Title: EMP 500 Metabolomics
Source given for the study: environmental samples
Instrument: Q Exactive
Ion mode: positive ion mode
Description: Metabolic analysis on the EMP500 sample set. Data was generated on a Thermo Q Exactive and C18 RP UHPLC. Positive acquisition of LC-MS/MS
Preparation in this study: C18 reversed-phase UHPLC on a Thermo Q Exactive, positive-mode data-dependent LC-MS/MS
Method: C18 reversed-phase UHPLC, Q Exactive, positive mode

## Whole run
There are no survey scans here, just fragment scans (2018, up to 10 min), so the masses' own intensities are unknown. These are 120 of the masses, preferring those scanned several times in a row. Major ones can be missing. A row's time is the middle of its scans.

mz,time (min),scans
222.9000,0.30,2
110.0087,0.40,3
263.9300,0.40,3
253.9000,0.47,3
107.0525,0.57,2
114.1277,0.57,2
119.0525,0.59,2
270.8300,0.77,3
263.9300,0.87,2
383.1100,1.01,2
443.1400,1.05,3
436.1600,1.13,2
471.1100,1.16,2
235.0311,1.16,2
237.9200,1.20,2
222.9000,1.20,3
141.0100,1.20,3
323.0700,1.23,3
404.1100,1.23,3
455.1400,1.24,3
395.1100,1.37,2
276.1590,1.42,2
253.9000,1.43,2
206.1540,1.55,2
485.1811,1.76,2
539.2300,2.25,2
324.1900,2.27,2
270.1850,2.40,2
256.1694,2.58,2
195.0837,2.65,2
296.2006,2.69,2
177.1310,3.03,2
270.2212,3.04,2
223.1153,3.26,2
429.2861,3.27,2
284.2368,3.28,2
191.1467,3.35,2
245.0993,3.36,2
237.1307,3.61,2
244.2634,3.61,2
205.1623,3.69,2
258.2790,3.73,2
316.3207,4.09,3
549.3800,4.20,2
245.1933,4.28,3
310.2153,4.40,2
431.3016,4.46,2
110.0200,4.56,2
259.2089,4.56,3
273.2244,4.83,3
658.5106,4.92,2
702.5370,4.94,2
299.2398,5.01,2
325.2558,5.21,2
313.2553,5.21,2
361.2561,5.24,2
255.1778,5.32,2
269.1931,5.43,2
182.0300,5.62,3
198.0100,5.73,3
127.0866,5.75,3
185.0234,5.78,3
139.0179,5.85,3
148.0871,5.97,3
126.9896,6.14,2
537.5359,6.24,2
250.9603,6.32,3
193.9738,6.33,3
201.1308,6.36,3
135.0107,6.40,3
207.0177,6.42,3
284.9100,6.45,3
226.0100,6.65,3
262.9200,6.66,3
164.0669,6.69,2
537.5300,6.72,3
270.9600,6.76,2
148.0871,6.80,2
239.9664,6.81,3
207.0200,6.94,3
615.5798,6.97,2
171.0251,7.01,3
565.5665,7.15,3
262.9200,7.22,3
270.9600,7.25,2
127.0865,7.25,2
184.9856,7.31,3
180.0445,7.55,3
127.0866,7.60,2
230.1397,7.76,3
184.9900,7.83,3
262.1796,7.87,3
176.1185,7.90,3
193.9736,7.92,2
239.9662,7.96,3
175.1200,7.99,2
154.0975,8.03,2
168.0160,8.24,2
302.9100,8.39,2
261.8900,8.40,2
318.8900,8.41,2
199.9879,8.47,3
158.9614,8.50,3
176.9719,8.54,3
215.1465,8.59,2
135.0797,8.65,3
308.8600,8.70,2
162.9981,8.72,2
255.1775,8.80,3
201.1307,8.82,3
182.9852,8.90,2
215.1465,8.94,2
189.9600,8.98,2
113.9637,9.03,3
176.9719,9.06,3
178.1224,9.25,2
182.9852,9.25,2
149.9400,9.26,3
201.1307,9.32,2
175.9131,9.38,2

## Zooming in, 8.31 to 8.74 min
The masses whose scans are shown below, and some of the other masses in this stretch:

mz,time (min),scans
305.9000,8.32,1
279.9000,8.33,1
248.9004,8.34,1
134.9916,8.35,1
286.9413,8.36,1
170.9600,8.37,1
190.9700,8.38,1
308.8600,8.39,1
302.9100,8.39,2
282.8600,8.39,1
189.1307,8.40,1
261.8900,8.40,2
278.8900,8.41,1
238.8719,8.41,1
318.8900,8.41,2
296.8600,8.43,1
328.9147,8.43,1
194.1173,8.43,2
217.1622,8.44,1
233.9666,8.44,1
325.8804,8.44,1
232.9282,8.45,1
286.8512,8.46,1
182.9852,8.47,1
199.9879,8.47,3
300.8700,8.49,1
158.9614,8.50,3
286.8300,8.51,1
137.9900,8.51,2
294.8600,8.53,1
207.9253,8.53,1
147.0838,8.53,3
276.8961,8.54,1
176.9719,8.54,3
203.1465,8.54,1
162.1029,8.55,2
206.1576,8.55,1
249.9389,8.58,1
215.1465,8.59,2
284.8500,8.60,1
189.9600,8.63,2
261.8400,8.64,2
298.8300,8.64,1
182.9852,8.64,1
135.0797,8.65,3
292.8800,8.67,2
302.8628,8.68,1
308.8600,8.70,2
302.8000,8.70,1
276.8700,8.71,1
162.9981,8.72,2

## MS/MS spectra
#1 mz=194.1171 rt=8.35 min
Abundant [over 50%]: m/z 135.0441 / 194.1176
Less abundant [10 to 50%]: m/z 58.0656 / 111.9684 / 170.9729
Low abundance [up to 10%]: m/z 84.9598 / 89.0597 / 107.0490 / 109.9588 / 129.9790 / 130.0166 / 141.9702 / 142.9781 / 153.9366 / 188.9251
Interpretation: The ion is C11H16NO2+. Estimated probability 0.99.
Peak formulas, by exact mass: 194.1176 = C11H16NO2+ (precursor) | 135.0441 = C8H7O2+ (loss of C3H9N) | 107.0490 = C7H7O+ (loss of C4H9NO) | 58.0656 = C3H8N+ (loss of C8H8O2)
Chance of each structure: 4-[2-(methylamino)propyl]benzoic acid, CNC(C)Cc1ccc(C(=O)O)cc1 as [M+H]+, p=6% | 3,4-Methylenedioxy-N-methylamphetamine (MDMA), CNC(C)Cc1ccc2c(c1)OCO2 as [M+H]+, p=6% | (4-carboxyphenyl)methyl-trimethylazanium, C[N+](C)(C)Cc1ccc(C(=O)O)cc1 as [M]+, p=5% | something else, p=83%

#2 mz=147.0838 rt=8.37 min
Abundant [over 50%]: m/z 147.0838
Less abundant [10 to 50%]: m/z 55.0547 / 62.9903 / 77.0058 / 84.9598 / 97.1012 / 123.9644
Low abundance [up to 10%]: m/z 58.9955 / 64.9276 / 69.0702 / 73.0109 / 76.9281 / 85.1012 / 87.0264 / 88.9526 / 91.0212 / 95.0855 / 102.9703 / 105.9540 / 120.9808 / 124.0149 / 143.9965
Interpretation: Likely formula C7H14OS ([M+H]+, ion C7H15OS+). Estimated probability 0.78.
Peak formulas, by exact mass: 147.0838 = C7H15OS+ (precursor) | 97.1012 = C7H13+ (loss of H2OS) | 95.0855 = C7H11+ | 91.0212 = C3H7OS+ (loss of C4H8) | 87.0264 = C4H7S+ (loss of C3H8O) | 85.1012 = C6H13+ (loss of CH2OS) | 77.0058 = C2H5OS+ (loss of C5H10) | 73.0109 = C3H5S+ (loss of C4H10O) | 69.0702 = C5H9+ (loss of C2H6OS) | 62.9903 = CH3OS+ (loss of C6H12) | 58.9955 = C2H3S+ (loss of C5H12O) | 55.0547 = C4H7+ (loss of C3H8OS)

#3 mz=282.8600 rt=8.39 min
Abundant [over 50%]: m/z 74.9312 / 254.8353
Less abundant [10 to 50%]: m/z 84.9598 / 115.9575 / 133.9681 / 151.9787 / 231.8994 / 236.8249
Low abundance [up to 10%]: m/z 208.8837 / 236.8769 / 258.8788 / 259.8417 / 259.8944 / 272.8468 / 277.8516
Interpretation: Likely inorganic or metal-containing ion. Estimated probability 0.80.

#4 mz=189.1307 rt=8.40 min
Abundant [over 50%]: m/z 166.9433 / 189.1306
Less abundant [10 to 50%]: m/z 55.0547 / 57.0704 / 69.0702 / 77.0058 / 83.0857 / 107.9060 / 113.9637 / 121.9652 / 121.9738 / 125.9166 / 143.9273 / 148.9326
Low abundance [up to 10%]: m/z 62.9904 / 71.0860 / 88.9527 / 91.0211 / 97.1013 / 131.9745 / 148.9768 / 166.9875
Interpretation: Tentative composition C10H21OS+. This spectrum alone may not be enough to confirm it. Much of the strong signal is not assigned to this ion.

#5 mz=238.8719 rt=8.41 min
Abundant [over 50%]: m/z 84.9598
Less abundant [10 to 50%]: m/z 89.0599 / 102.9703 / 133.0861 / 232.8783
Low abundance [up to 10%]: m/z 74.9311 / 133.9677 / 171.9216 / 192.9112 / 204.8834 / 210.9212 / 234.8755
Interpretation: Likely inorganic or metal-containing ion. Estimated probability 0.80.

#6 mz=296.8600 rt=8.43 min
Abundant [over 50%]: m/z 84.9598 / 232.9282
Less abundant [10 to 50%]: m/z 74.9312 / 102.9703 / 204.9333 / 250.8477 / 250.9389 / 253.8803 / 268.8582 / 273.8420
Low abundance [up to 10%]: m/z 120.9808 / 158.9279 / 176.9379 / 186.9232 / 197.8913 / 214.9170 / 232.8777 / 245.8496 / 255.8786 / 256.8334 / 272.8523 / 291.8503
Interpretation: Likely inorganic or metal-containing ion. Estimated probability 0.80.

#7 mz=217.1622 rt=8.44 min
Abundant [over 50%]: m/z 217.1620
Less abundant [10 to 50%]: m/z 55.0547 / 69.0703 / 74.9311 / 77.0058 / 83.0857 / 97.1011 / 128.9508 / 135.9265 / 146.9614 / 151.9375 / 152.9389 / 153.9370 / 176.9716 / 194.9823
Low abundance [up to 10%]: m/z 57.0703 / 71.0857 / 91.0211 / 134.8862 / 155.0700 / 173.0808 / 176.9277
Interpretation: Tentative composition C12H25OS+. This scan alone may not settle the call. Much of the strong signal is not assigned to this ion.

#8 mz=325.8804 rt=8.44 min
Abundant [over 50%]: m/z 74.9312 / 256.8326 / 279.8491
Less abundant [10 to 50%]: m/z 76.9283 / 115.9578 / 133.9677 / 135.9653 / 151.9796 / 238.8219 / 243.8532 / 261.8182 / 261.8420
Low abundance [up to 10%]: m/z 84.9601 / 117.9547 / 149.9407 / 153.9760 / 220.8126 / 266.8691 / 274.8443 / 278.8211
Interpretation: Likely inorganic or metal-containing ion. Estimated probability 0.80.

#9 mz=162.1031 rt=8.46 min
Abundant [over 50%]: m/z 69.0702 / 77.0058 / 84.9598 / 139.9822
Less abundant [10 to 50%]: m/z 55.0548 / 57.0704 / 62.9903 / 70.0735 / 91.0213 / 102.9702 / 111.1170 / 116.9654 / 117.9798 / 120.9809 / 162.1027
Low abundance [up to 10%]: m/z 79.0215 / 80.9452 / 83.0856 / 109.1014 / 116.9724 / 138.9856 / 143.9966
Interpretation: Low-mass fragments fit 111.1170 C8H15+, 109.1014 C8H13+, 83.0856 C6H11+, 69.0702 C5H9+, 57.0704 C4H9+, 55.0548 C4H7+. No confident formula. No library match.

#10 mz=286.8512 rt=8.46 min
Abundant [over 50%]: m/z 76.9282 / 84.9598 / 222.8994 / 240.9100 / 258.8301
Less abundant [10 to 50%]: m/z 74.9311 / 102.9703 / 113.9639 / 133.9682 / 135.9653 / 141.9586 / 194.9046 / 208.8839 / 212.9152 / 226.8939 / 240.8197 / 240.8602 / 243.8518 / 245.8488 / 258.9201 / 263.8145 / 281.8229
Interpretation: Likely inorganic or metal-containing ion. Estimated probability 0.80.

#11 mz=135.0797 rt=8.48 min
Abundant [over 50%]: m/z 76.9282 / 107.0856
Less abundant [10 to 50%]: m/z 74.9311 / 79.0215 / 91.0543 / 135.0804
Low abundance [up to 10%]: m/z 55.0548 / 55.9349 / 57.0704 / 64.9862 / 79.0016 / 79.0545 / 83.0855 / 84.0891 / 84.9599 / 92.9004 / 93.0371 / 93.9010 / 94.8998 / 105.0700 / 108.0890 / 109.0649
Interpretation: Precursor loses CO to 107.0856. Low-mass fragments fit 109.0649 C7H9O+, 107.0856 C8H11+, 105.0700 C8H9+, 91.0543 C7H7+, 83.0855 C6H11+, 79.0545 C6H7+, 57.0704 C4H9+. No confident formula. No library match.

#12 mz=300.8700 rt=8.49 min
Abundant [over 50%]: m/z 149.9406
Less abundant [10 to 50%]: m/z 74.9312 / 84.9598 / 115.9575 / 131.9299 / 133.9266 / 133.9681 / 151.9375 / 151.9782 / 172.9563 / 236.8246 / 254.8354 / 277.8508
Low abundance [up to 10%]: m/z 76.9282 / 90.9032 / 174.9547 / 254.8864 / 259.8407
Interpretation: Likely inorganic or metal-containing ion. Estimated probability 0.80.

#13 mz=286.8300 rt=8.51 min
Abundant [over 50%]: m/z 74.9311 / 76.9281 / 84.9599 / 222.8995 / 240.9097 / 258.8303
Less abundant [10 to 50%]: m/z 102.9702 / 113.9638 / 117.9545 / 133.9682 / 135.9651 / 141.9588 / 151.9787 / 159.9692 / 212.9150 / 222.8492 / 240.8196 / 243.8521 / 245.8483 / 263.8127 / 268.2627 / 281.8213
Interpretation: Likely inorganic or metal-containing ion. Estimated probability 0.80.

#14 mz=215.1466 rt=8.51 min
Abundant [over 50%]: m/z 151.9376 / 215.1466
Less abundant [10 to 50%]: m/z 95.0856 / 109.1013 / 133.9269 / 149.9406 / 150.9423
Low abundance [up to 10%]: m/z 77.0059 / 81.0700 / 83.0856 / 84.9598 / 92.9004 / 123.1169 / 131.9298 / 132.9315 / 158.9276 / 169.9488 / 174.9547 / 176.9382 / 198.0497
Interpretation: Tentative composition C12H23OS+. This spectrum alone may not be enough to confirm it. Much of the strong signal is not assigned to this ion.

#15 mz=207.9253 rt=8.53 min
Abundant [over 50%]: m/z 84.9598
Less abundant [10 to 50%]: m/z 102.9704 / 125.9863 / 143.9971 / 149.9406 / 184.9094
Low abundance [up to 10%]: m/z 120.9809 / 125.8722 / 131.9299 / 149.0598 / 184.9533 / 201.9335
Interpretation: Likely inorganic or metal-containing ion. Estimated probability 0.80.

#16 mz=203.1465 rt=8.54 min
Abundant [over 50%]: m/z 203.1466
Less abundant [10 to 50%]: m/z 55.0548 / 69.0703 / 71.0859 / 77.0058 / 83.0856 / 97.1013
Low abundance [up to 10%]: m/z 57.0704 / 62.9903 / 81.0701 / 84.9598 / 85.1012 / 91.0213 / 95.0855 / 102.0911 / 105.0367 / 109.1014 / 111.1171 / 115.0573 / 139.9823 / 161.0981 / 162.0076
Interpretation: Likely formula C11H22OS ([M+H]+, ion C11H23OS+). Estimated probability 0.75.
Peak formulas, by exact mass: 203.1466 = C11H23OS+ (precursor) | 115.0573 = C6H11S+ (loss of C5H12O) | 111.1171 = C8H15+ (loss of C3H8OS) | 109.1014 = C8H13+ | 105.0367 = C4H9OS+ (loss of C7H14) | 97.1013 = C7H13+ (loss of C4H10OS) | 95.0855 = C7H11+ | 91.0213 = C3H7OS+ (loss of C8H16) | 85.1012 = C6H13+ (loss of C5H10OS) | 83.0856 = C6H11+ (loss of C5H12OS) | 81.0701 = C6H9+ | 77.0058 = C2H5OS+ (loss of C9H18) | 71.0859 = C5H11+ (loss of C6H12OS) | 69.0703 = C5H9+ (loss of C6H14OS) | 62.9903 = CH3OS+ (loss of C10H20) | 57.0704 = C4H9+ (loss of C7H14OS) | 55.0548 = C4H7+ (loss of C7H16OS)

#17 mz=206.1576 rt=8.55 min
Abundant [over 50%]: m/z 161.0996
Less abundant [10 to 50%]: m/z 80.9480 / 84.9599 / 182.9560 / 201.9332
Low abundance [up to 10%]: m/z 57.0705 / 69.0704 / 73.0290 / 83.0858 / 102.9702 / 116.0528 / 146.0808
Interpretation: Tentative composition C10H24NOS+. Another ion of the same compound would help confirm this. Estimated probability 0.79.
Peak formulas, by exact mass: 161.0996 = C8H17OS+ (loss of C2H7N) | 83.0858 = C6H11+ | 69.0704 = C5H9+ | 57.0705 = C4H9+ (loss of C6H15NOS)

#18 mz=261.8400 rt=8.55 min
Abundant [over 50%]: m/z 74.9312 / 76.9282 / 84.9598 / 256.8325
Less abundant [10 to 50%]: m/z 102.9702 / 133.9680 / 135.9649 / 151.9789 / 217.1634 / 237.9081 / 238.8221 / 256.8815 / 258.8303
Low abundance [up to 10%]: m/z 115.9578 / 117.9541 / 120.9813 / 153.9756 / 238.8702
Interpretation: Likely inorganic or metal-containing ion. Estimated probability 0.80.

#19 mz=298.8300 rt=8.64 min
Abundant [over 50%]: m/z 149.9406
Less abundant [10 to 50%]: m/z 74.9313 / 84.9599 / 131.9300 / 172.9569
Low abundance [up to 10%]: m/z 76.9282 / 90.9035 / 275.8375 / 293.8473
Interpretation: Likely inorganic or metal-containing ion. Estimated probability 0.80.

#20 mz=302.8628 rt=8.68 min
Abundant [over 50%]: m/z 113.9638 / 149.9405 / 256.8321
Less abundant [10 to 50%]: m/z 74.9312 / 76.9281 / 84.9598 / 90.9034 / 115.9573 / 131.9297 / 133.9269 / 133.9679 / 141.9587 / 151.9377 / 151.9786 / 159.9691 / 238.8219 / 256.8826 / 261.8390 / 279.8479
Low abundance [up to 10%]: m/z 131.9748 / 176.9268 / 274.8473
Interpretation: Likely inorganic or metal-containing ion. Estimated probability 0.80.

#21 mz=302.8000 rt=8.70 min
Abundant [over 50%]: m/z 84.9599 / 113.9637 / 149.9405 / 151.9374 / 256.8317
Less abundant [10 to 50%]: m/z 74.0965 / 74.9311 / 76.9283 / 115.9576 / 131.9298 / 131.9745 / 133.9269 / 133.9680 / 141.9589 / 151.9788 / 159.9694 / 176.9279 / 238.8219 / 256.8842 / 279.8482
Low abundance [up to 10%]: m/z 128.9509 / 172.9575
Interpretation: Likely inorganic or metal-containing ion. Estimated probability 0.80.

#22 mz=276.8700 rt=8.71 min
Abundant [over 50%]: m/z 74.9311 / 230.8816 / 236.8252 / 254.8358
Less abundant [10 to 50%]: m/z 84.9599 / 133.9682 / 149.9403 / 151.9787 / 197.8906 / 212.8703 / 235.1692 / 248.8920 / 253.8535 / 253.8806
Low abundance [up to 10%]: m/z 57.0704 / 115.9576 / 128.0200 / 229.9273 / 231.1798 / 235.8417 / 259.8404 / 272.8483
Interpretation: Likely inorganic or metal-containing ion. Estimated probability 0.80.

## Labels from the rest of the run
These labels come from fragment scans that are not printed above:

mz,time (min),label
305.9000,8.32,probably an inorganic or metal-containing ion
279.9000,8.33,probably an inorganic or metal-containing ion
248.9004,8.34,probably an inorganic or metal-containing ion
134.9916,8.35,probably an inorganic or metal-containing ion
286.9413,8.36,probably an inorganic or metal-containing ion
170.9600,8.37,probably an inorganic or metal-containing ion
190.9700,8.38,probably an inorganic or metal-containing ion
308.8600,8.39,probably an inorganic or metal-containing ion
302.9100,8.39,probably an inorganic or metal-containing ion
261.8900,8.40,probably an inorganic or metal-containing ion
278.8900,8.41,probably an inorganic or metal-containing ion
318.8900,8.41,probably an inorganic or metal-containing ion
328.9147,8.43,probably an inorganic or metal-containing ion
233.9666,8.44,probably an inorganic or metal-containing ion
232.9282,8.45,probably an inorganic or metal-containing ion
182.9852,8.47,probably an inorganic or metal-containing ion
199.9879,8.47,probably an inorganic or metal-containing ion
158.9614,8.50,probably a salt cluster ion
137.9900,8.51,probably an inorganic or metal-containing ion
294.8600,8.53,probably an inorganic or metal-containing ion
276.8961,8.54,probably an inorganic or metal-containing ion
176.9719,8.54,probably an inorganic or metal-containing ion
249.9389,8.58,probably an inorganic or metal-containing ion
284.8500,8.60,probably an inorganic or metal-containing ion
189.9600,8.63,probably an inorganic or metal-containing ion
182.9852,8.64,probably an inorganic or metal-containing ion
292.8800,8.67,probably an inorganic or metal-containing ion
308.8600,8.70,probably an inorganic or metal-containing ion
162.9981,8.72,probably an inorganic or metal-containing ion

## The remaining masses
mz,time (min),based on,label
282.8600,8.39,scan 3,probably an inorganic or metal-containing ion
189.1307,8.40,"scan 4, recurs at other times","tentatively C10H21OS+ (the spectrum may be mixed) (perhaps background, or a peak's tail)"
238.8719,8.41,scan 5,probably an inorganic or metal-containing ion
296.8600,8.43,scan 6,probably an inorganic or metal-containing ion
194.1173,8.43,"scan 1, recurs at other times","C11H16NO2+ (perhaps background, or a peak's tail)"
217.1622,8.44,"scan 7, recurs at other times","tentatively C12H25OS+ (the spectrum may be mixed) (perhaps background, or a peak's tail)"
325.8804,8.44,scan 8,probably an inorganic or metal-containing ion
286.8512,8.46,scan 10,probably an inorganic or metal-containing ion
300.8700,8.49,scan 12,probably an inorganic or metal-containing ion
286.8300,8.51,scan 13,probably an inorganic or metal-containing ion
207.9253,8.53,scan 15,probably an inorganic or metal-containing ion
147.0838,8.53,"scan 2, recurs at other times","probably C7H14OS [M+H]+ (perhaps background, or a peak's tail)"
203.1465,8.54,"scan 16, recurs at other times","probably C11H22OS [M+H]+ (perhaps background, or a peak's tail)"
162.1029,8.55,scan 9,unknown
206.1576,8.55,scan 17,tentatively C10H24NOS+
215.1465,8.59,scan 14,tentatively C12H23OS+ (the spectrum may be mixed)
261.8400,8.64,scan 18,probably an inorganic or metal-containing ion
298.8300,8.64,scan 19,probably an inorganic or metal-containing ion
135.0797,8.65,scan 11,unknown
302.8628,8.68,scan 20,probably an inorganic or metal-containing ion
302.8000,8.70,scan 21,probably an inorganic or metal-containing ion
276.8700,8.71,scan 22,probably an inorganic or metal-containing ion